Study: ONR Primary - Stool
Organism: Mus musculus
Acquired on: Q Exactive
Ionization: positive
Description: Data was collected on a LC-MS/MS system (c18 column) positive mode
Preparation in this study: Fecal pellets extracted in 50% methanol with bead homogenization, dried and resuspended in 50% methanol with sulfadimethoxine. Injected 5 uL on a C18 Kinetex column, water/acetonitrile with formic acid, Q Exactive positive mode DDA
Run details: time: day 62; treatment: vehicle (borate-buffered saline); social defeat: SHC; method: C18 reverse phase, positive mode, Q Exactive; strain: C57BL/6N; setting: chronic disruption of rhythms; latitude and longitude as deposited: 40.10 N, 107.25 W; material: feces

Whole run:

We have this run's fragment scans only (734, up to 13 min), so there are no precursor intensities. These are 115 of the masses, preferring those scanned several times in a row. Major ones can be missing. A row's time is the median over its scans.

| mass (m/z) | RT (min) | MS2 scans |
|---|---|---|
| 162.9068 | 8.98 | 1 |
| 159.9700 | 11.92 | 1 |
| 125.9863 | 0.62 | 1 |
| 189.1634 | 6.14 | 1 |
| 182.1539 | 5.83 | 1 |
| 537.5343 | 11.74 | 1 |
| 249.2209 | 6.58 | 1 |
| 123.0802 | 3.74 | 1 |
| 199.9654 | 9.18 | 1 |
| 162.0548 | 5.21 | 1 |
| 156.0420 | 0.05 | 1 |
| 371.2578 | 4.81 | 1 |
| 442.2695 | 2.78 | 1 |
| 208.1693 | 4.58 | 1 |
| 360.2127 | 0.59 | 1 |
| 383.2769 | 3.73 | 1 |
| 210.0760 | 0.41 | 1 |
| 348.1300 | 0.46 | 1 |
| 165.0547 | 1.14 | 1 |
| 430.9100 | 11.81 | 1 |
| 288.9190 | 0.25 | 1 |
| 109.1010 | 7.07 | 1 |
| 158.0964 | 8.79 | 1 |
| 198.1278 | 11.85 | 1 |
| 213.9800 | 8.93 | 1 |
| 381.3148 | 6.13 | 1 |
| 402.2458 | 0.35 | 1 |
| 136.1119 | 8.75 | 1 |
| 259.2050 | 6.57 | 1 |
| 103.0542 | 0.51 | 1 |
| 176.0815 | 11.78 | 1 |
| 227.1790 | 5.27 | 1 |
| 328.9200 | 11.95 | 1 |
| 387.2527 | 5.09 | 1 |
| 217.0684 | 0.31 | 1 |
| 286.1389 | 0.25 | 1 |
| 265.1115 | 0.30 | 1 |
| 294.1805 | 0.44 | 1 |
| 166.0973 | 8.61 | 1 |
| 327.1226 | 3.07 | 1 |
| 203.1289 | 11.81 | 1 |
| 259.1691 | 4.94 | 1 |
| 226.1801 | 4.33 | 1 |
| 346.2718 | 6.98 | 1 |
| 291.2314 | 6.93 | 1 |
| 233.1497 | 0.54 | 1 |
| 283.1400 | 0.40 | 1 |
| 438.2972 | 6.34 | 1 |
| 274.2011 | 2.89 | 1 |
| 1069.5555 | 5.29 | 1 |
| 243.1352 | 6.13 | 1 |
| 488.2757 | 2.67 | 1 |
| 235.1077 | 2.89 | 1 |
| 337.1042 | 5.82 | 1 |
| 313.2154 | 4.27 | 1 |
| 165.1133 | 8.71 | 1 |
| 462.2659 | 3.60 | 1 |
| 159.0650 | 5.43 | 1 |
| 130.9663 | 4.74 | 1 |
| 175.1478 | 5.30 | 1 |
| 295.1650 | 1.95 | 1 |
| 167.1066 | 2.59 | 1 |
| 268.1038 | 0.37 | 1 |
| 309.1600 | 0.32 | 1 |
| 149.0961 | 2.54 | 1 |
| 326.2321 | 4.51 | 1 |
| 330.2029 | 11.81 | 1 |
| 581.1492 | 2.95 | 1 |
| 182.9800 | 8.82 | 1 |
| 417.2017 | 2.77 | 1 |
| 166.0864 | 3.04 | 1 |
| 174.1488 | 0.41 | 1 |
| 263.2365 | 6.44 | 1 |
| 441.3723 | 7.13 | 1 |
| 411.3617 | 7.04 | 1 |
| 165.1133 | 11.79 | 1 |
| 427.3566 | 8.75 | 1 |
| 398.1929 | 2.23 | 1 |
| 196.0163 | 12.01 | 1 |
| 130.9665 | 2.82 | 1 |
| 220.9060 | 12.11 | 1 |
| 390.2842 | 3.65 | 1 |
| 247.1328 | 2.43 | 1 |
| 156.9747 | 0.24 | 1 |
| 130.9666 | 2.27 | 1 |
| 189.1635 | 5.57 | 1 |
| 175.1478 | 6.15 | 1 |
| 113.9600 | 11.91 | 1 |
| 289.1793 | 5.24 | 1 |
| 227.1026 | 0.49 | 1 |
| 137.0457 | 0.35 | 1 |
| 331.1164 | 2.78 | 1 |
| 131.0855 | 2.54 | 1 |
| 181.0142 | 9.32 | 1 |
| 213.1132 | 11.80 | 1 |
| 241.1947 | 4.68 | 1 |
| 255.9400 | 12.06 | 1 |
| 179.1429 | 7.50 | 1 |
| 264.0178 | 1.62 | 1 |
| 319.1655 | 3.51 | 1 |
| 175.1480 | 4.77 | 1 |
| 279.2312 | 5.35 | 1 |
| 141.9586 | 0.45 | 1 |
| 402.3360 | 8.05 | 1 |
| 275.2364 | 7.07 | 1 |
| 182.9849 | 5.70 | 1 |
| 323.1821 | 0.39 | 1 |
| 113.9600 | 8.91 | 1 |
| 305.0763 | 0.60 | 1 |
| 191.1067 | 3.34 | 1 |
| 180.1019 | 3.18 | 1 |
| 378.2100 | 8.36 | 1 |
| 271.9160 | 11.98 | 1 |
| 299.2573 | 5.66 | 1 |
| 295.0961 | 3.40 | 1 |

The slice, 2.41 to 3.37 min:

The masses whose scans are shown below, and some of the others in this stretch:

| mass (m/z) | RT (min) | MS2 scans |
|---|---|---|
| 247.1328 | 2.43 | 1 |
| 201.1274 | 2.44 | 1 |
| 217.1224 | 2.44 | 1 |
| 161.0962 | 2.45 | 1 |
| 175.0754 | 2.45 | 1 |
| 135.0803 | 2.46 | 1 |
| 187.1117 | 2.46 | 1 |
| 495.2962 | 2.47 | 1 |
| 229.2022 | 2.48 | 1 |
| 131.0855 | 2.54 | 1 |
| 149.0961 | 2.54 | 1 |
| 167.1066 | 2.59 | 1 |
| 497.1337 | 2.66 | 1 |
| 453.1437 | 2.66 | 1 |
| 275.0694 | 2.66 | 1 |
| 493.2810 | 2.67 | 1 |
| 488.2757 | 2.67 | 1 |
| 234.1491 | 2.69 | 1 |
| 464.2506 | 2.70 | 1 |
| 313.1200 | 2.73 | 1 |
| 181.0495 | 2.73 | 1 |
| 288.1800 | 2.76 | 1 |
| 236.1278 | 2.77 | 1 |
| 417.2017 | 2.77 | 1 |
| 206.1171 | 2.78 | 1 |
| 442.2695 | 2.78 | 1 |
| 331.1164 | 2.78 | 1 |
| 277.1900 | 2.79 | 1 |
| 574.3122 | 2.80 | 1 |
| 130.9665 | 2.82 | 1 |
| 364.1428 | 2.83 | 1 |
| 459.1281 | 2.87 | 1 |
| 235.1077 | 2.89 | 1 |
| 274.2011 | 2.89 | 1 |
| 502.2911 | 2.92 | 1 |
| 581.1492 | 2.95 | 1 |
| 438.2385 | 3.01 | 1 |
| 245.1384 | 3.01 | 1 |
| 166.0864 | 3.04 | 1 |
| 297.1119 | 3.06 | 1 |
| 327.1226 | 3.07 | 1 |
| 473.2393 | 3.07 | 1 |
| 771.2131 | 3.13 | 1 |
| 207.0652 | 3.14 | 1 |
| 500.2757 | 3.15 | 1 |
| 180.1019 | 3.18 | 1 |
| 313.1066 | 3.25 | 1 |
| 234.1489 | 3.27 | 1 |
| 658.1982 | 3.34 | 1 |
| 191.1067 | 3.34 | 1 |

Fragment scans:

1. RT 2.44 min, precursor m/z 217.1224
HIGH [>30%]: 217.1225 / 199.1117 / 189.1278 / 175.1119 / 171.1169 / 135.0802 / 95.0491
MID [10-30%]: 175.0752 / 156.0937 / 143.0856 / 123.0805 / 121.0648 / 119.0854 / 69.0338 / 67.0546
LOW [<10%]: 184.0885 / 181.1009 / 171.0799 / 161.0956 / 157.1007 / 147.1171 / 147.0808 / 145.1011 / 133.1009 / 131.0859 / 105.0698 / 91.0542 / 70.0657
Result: Composition C14H17O2+; not identified further. Estimated probability 1.00.
Peak formulas, by exact mass:
  217.1225 precursor
  199.1117 C14H15O+ loss of H2O
  189.1278 C13H17O+ loss of CO
  181.1009 C14H13+ loss of 2 H2O
  175.1119 C12H15O+ loss of C2H2O
  175.0752 C11H11O2+ loss of C3H6
  171.1169 C13H15+ loss of CH2O2
  171.0799 C12H11O+ loss of C2H6O
  161.0956 C11H13O+ loss of C3H4O
  157.1007 C12H13+ loss of C2H4O2
  156.0937 C12H12+•
  147.1171 C11H15+ loss of C3H2O2
  147.0808 C10H11O+ loss of C4H6O
  145.1011 C11H13+ loss of C3H4O2
  143.0856 C11H11+ loss of C3H6O2
  135.0802 C9H11O+ loss of C5H6O
  133.1009 C10H13+ loss of C4H4O2
  131.0859 C10H11+ loss of C4H6O2
  123.0805 C8H11O+ loss of C6H6O
  121.0648 C8H9O+ loss of C6H8O
  119.0854 C9H11+ loss of C5H6O2
  105.0698 C8H9+
  95.0491 C6H7O+
  91.0542 C7H7+
  69.0338 C4H5O+
  67.0546 C5H7+

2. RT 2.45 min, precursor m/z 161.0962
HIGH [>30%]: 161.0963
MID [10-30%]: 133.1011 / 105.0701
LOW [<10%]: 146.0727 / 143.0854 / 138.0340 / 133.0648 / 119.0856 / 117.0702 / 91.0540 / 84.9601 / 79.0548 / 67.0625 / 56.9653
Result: Composition C11H13O+; not identified further. Estimated probability 1.00.
Peak formulas, by exact mass:
  161.0963 precursor
  146.0727 C10H10O+•
  143.0854 C11H11+ loss of H2O
  133.1011 C10H13+ loss of CO
  133.0648 C9H9O+ loss of C2H4
  119.0856 C9H11+ loss of C2H2O
  117.0702 C9H9+ loss of C2H4O
  105.0701 C8H9+ loss of C3H4O
  91.0540 C7H7+ loss of C4H6O
  79.0548 C6H7+ loss of C5H6O

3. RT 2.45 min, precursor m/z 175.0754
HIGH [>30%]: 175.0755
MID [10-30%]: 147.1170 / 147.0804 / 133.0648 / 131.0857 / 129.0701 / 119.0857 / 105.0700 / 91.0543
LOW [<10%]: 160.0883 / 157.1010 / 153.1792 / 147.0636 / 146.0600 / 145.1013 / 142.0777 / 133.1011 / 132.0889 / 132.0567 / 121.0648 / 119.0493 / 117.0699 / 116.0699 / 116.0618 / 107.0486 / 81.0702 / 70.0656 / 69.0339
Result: Composition C11H11O2+; not identified further. Estimated probability 1.00. Class: Coumarins and derivatives.
Peak formulas, by exact mass:
  175.0755 precursor
  147.0804 C10H11O+ loss of CO
  133.0648 C9H9O+ loss of C2H2O
  131.0857 C10H11+ loss of CO2
  129.0701 C10H9+ loss of CH2O2
  121.0648 C8H9O+ loss of C3H2O
  119.0857 C9H11+ loss of C2O2
  119.0493 C8H7O+ loss of C3H4O
  117.0699 C9H9+ loss of C2H2O2
  116.0618 C9H8+•
  107.0486 C7H7O+ loss of C4H4O
  105.0700 C8H9+ loss of C3H2O2
  91.0543 C7H7+ loss of C4H4O2
  69.0339 C4H5O+

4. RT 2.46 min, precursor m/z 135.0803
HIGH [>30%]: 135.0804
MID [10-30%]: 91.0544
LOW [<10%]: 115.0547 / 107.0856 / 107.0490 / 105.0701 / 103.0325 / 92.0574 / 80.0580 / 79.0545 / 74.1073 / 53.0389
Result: Composition C9H11O+; not identified further. Estimated probability 1.00.
Peak formulas, by exact mass:
  135.0804 precursor
  107.0856 C8H11+ loss of CO
  107.0490 C7H7O+ loss of C2H4
  105.0701 C8H9+ loss of CH2O
  91.0544 C7H7+ loss of C2H4O
  79.0545 C6H7+ loss of C3H4O
  53.0389 C4H5+ loss of C5H6O

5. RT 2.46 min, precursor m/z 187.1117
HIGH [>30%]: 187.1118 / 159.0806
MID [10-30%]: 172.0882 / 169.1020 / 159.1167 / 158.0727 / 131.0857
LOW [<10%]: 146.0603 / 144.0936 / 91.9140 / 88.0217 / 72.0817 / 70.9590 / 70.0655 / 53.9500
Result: Level 4: C13H15O+.
Peak formulas, by exact mass:
  187.1118 precursor
  172.0882 C12H12O+•
  169.1020 C13H13+ loss of H2O
  159.1167 C12H15+ loss of CO
  159.0806 C11H11O+ loss of C2H4
  158.0727 C11H10O+•
  144.0936 C11H12+•
  131.0857 C10H11+ loss of C3H4O

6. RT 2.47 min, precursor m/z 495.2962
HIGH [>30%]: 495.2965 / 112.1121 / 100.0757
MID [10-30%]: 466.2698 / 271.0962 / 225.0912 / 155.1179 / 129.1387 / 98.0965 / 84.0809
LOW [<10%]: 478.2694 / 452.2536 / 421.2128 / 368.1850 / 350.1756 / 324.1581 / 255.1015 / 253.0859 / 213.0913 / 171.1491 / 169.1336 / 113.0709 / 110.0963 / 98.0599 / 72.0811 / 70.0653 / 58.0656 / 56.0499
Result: C28H39N4O4+; most likely C28H38N4O4 as [M+H]+. No structure assigned. Estimated probability 0.99. Class: Macrolactams.
Structure candidates for C28H38N4O4 [M+H]+, most likely first:
  O=C1CC2NCCCNCCCCN(CCCN1)C(=O)CCc1ccc(O)c(c1)Oc1ccc2cc1 (in silico) 0.18
  something else 0.82
Peak formulas, by exact mass:
  495.2965 precursor
  478.2694 C28H36N3O4+ loss of NH3
  466.2698 C27H36N3O4+ loss of CH3N
  452.2536 C26H34N3O4+ loss of C2H5N
  421.2128 C25H29N2O4+ loss of C3H10N2
  368.1850 C22H26NO4+
  350.1756 C22H24NO3+
  271.0962 C16H15O4+
  255.1015 C16H15O3+
  253.0859 C16H13O3+
  225.0912 C15H13O2+
  213.0913 C14H13O2+
  171.1491 C9H19N2O+
  169.1336 C9H17N2O+
  155.1179 C8H15N2O+
  129.1387 C7H17N2+
  113.0709 C5H9N2O+
  112.1121 C7H14N+
  110.0963 C7H12N+
  100.0757 C5H10NO+
  98.0965 C6H12N+
  98.0599 C5H8NO+
  84.0809 C5H10N+
  72.0811 C4H10N+
  70.0653 C4H8N+
  58.0656 C3H8N+
  56.0499 C3H6N+

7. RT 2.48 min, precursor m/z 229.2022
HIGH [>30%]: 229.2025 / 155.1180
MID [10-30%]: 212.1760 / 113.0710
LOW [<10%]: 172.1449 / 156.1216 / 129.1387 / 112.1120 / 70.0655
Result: C11H25N4O+; most likely C11H24N4O as [M+H]+. No structure assigned. Estimated probability 0.92.
Structure candidates for C11H24N4O [M+H]+, most likely first:
  NCCCNCCCCN1CCCNC1=O (in silico) 0.15
  N-(3-aminopropyl)-N'-(3-isocyanatopropyl)butane-1,4-diamine, NCCCNCCCCNCCCN=C=O 0.03
  something else 0.82
Peak formulas, by exact mass:
  229.2025 precursor
  212.1760 C11H22N3O+ loss of NH3
  155.1180 C8H15N2O+ loss of C3H10N2
  113.0710 C5H9N2O+
  112.1120 C7H14N+

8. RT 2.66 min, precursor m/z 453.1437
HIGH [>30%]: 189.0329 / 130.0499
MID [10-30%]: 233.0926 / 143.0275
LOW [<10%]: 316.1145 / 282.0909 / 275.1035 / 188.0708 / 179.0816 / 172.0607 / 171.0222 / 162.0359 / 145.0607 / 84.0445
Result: C19H25N4O7S+; most likely C19H24N4O7S as [M+H]+. No structure assigned. Estimated probability 0.74.
Structure candidates for C19H24N4O7S [M+H]+, most likely first:
  CC(=O)NC(CCC(=O)NC(CSC=Nc1ccccc1)C(=O)NCC(=O)O)C(=O)O (in silico) 0.18
  something else 0.82
Peak formulas, by exact mass:
  316.1145 C12H18N3O7+
  282.0909 C12H16N3O3S+
  275.1035 C14H15N2O4+
  233.0926 C12H13N2O3+
  188.0708 C11H10NO2+
  179.0816 C9H11N2O2+
  145.0607 C5H9N2O3+
  143.0275 C5H7N2OS+
  130.0499 C5H8NO3+
  84.0445 C4H6NO+

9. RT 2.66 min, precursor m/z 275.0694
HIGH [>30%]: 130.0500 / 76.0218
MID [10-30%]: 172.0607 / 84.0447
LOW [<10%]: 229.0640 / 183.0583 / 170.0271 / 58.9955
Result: Composition C10H15N2O5S+; not identified further. Estimated probability 0.99. Class: Carboxylic acids and derivatives.
Peak formulas, by exact mass:
  172.0607 C7H10NO4+
  170.0271 C7H8NO2S+
  130.0500 C5H8NO3+
  84.0447 C4H6NO+
  76.0218 C2H6NS+

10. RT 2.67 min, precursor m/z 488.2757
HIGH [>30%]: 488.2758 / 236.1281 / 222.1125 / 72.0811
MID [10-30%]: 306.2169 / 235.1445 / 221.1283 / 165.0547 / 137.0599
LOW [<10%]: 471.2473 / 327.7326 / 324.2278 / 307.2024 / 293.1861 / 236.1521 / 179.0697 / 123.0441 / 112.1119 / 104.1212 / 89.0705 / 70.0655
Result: Composition C26H38N3O6+; not identified further. Estimated probability 0.98.
Peak formulas, by exact mass:
  488.2758 precursor
  324.2278 C17H30N3O3+
  307.2024 C17H27N2O3+
  306.2169 C17H28N3O2+
  293.1861 C16H25N2O3+
  236.1281 C13H18NO3+
  235.1445 C13H19N2O2+
  222.1125 C12H16NO3+
  221.1283 C12H17N2O2+
  179.0697 C10H11O3+
  165.0547 C9H9O3+
  137.0599 C8H9O2+
  123.0441 C7H7O2+
  112.1119 C7H14N+
  72.0811 C4H10N+

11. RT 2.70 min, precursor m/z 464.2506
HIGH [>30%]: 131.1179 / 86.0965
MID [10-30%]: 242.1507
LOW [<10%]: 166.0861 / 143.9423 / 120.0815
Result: Composition C22H34N5O6+; not identified further. Estimated probability 0.99.
Peak formulas, by exact mass:
  242.1507 C11H20N3O3+
  166.0861 C9H12NO2+
  131.1179 C6H15N2O+
  120.0815 C8H10N+
  86.0965 C5H12N+

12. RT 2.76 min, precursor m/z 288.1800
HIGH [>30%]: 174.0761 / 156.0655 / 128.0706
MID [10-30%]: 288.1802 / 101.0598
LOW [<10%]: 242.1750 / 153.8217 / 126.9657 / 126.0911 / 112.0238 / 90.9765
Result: C14H26NO5+; most likely C14H25NO5 as [M+H]+. No structure assigned. Estimated probability 0.90.
Peak formulas, by exact mass:
  288.1802 precursor
  174.0761 C7H12NO4+
  156.0655 C7H10NO3+
  128.0706 C6H10NO2+
  101.0598 C5H9O2+

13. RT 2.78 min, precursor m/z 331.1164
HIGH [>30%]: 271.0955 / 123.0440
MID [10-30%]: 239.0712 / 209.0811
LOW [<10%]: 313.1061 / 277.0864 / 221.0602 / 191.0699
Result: [M+H]+ of C18H18O6; a weak lead is 3,4-bis[(3,4-dihydroxyphenyl)methyl]oxolan-2-one, O=C1OCC(Cc2ccc(O)c(O)c2)C1Cc1ccc(O)c(O)c1 or something close to it. Estimated probability 0.52.
Structure candidates for C18H18O6 [M+H]+, most likely first:
  3,4-bis[(3,4-dihydroxyphenyl)methyl]oxolan-2-one, O=C1OCC(Cc2ccc(O)c(O)c2)C1Cc1ccc(O)c(O)c1 0.31
  4,4-bis[(3,4-dihydroxyphenyl)methyl]oxolan-2-one, O=C1CC(Cc2ccc(O)c(O)c2)(Cc2ccc(O)c(O)c2)CO1 0.06
  something else 0.63
Peak formulas, by exact mass:
  313.1061 C18H17O5+ loss of H2O
  277.0864 C18H13O3+ loss of 3 H2O
  271.0955 C16H15O4+ loss of C2H4O2
  239.0712 C15H11O3+ loss of C3H8O3
  221.0602 C15H9O2+
  209.0811 C11H13O4+
  191.0699 C11H11O3+
  123.0440 C7H7O2+

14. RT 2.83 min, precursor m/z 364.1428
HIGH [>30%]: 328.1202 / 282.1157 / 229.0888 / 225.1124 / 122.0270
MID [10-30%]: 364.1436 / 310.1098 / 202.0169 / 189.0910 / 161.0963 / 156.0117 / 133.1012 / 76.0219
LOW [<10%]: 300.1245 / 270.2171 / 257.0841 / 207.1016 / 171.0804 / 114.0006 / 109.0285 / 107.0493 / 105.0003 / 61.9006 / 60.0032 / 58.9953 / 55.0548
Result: C15H26NO7S+; most likely C15H25NO7S as [M+H]+. No structure assigned. Estimated probability 0.95.
Peak formulas, by exact mass:
  364.1436 precursor
  328.1202 C15H22NO5S+ loss of 2 H2O
  310.1098 C15H20NO4S+ loss of 3 H2O
  282.1157 C14H20NO3S+
  257.0841 C12H17O4S+
  229.0888 C11H17O3S+
  225.1124 C12H17O4+
  207.1016 C12H15O3+
  202.0169 C7H8NO4S+
  189.0910 C12H13O2+
  171.0804 C12H11O+
  161.0963 C11H13O+
  156.0117 C6H6NO2S+
  133.1012 C10H13+
  122.0270 C3H8NO2S+
  114.0006 C4H4NOS+
  109.0285 C6H5O2+
  107.0493 C7H7O+
  105.0003 C3H5O2S+
  76.0219 C2H6NS+

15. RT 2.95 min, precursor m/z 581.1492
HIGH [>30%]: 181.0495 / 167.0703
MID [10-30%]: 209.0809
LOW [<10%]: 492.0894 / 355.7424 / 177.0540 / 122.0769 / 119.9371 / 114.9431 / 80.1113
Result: Formula only (level 4): ion C26H29O15+; adduct uncertain.
Peak formulas, by exact mass:
  209.0809 C11H13O4+
  181.0495 C9H9O4+
  177.0540 C10H9O3+
  167.0703 C9H11O3+

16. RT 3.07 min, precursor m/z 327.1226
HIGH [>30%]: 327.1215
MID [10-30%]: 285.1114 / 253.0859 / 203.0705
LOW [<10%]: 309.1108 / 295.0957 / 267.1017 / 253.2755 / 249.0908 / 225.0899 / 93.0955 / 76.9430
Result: Composition C19H19O5+; not identified further. Estimated probability 1.00.
Peak formulas, by exact mass:
  327.1215 precursor
  295.0957 C18H15O4+ loss of CH4O
  285.1114 C17H17O4+ loss of C2H2O
  267.1017 C17H15O3+ loss of C2H4O2
  253.0859 C16H13O3+ loss of C3H6O2
  249.0908 C17H13O2+ loss of C2H6O3
  203.0705 C12H11O3+

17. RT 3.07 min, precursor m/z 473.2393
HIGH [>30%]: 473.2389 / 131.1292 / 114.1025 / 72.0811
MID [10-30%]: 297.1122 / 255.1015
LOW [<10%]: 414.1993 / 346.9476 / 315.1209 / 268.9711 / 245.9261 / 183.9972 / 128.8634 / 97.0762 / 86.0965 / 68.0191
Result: C24H33N4O6+; most likely C24H32N4O6 as [M+H]+. No structure assigned. Estimated probability 0.91.
Peak formulas, by exact mass:
  473.2389 precursor
  297.1122 C18H17O4+
  255.1015 C16H15O3+
  131.1292 C5H15N4+
  114.1025 C5H12N3+
  97.0762 C5H9N2+
  86.0965 C5H12N+
  72.0811 C4H10N+

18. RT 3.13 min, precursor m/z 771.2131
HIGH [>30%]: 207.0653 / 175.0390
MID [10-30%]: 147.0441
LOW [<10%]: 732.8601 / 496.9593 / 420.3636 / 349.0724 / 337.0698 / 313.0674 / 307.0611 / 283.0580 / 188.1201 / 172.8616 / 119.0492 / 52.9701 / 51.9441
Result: Composition C37H39O18+; not identified further. Estimated probability 0.99. Class: Flavonoids.
Peak formulas, by exact mass:
  207.0653 C11H11O4+
  175.0390 C10H7O3+
  147.0441 C9H7O2+
  119.0492 C8H7O+

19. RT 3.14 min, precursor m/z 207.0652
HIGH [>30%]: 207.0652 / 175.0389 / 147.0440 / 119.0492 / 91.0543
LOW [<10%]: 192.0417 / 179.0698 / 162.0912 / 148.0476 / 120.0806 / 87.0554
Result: Composition C11H11O4+; not identified further. Estimated probability 1.00.
Peak formulas, by exact mass:
  207.0652 precursor
  179.0698 C10H11O3+ loss of CO
  175.0389 C10H7O3+ loss of CH4O
  147.0440 C9H7O2+ loss of C2H4O2
  119.0492 C8H7O+ loss of C3H4O3
  91.0543 C7H7+

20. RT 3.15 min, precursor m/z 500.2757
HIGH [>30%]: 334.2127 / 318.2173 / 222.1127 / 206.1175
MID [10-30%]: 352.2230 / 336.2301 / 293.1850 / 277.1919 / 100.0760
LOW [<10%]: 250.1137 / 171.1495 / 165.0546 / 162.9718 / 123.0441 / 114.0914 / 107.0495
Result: C27H38N3O6+; most likely C27H37N3O6 as [M+H]+. No structure assigned. Estimated probability 0.99. Class: Phenols.
Structure candidates for C27H37N3O6 [M+H]+, most likely first:
  CC(=O)NCCCCN(CCCNC(=O)CCc1ccc(O)cc1)C(=O)CCc1ccc(O)c(O)c1 (in silico) 0.08
  CC(=O)NCCCCN(CCCNC(=O)CCc1ccc(O)c(O)c1)C(=O)CCc1ccc(O)cc1 (in silico) 0.06
  something else 0.86
Peak formulas, by exact mass:
  352.2230 C18H30N3O4+
  336.2301 C20H32O4+•
  334.2127 C18H28N3O3+
  318.2173 C18H28N3O2+
  293.1850 C16H25N2O3+
  277.1919 C16H25N2O2+
  222.1127 C12H16NO3+
  206.1175 C12H16NO2+
  171.1495 C9H19N2O+
  165.0546 C9H9O3+
  123.0441 C7H7O2+
  114.0914 C6H12NO+
  107.0495 C7H7O+
  100.0760 C5H10NO+

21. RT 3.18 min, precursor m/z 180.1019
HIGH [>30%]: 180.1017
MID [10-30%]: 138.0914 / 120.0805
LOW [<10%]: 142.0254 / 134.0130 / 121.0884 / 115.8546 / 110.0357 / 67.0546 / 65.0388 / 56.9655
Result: Composition C10H14NO2+; not identified further. Estimated probability 0.96.
Peak formulas, by exact mass:
  180.1017 precursor
  138.0914 C8H12NO+ loss of C2H2O
  121.0884 C8H11N+•
  120.0805 C8H10N+ loss of C2H4O2
  110.0357 C6H6O2+•
  67.0546 C5H7+
  65.0388 C5H5+

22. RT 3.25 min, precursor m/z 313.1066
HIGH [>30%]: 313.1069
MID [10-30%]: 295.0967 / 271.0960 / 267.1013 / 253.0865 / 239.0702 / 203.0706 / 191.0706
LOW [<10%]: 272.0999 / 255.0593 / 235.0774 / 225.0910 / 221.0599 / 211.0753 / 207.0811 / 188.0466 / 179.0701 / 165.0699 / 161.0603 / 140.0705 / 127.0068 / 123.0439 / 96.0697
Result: Composition C18H17O5+; not identified further. Estimated probability 0.98.
Peak formulas, by exact mass:
  313.1069 precursor
  295.0967 C18H15O4+ loss of H2O
  271.0960 C16H15O4+ loss of C2H2O
  267.1013 C17H15O3+ loss of CH2O2
  253.0865 C16H13O3+ loss of C2H4O2
  239.0702 C15H11O3+ loss of C3H6O2
  225.0910 C15H13O2+ loss of C3H4O3
  221.0599 C15H9O2+ loss of C3H8O3
  211.0753 C14H11O2+
  207.0811 C15H11O+
  203.0706 C12H11O3+
  191.0706 C11H11O3+
  179.0701 C10H11O3+
  165.0699 C13H9+
  161.0603 C10H9O2+
  123.0439 C7H7O2+

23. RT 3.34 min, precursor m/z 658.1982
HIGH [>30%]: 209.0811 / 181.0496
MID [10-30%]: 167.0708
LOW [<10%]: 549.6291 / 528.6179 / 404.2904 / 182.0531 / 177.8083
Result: Best ion formula, uncertain: C28H36NO17+. Estimated probability 0.74.
Peak formulas, by exact mass:
  209.0811 C11H13O4+
  181.0496 C9H9O4+
  167.0708 C9H11O3+

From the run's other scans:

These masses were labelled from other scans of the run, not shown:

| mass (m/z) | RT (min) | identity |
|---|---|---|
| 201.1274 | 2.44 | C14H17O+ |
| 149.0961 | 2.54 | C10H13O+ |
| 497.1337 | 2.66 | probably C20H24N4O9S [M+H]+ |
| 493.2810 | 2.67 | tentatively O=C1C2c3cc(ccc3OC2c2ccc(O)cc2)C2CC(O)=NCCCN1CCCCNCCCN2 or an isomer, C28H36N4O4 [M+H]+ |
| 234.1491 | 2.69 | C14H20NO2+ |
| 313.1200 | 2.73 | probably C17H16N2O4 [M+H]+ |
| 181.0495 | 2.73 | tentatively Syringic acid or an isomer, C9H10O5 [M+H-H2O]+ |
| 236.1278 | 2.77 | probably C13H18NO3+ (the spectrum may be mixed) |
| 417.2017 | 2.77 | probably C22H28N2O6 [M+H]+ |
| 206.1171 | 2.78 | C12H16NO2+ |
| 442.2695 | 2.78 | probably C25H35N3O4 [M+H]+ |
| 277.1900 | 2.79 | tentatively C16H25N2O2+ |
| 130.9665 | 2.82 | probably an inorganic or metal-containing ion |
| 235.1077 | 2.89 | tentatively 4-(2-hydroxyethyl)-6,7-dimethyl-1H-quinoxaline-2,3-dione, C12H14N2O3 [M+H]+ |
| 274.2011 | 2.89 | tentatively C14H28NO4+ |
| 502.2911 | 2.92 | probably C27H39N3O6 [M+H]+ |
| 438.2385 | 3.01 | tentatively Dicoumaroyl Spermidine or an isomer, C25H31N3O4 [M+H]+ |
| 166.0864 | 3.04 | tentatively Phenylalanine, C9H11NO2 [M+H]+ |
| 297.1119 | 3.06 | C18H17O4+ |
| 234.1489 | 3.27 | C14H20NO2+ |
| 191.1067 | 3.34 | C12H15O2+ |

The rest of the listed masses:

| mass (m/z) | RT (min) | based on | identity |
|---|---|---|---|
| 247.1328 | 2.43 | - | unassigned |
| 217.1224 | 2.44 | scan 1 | C14H17O2+ |
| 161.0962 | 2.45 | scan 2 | C11H13O+ |
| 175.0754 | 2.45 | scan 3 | C11H11O2+ |
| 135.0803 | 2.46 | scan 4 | C9H11O+ |
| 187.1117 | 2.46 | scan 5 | C13H15O+ |
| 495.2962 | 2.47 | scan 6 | probably C28H38N4O4 [M+H]+ |
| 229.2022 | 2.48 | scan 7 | probably C11H24N4O [M+H]+ |
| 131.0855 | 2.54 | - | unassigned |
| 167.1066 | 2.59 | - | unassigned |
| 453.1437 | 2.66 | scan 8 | probably C19H24N4O7S [M+H]+ |
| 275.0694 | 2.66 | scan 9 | C10H15N2O5S+ |
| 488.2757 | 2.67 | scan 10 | C26H38N3O6+ |
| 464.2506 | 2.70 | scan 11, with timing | C22H34N5O6+, though it may just be [M+Na]+ of the molecule that gives 442.2695 (C25H35N3O4) |
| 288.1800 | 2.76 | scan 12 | probably C14H25NO5 [M+H]+ |
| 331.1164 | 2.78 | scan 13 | tentatively 3,4-bis[(3,4-dihydroxyphenyl)methyl]oxolan-2-one or an isomer, C18H18O6 [M+H]+ |
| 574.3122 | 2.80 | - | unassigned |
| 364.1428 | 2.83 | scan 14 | probably C15H25NO7S [M+H]+ |
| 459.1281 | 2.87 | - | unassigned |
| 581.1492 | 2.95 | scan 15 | C26H29O15+ |
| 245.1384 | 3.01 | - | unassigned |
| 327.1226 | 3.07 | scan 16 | C19H19O5+ |
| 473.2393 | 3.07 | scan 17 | probably C24H32N4O6 [M+H]+ |
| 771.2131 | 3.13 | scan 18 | C37H39O18+ |
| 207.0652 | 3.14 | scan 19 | C11H11O4+ |
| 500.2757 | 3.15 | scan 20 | probably C27H37N3O6 [M+H]+ |
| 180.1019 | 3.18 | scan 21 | C10H14NO2+ |
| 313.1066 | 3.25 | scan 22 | C18H17O5+ |
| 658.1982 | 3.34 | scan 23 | tentatively C28H36NO17+ |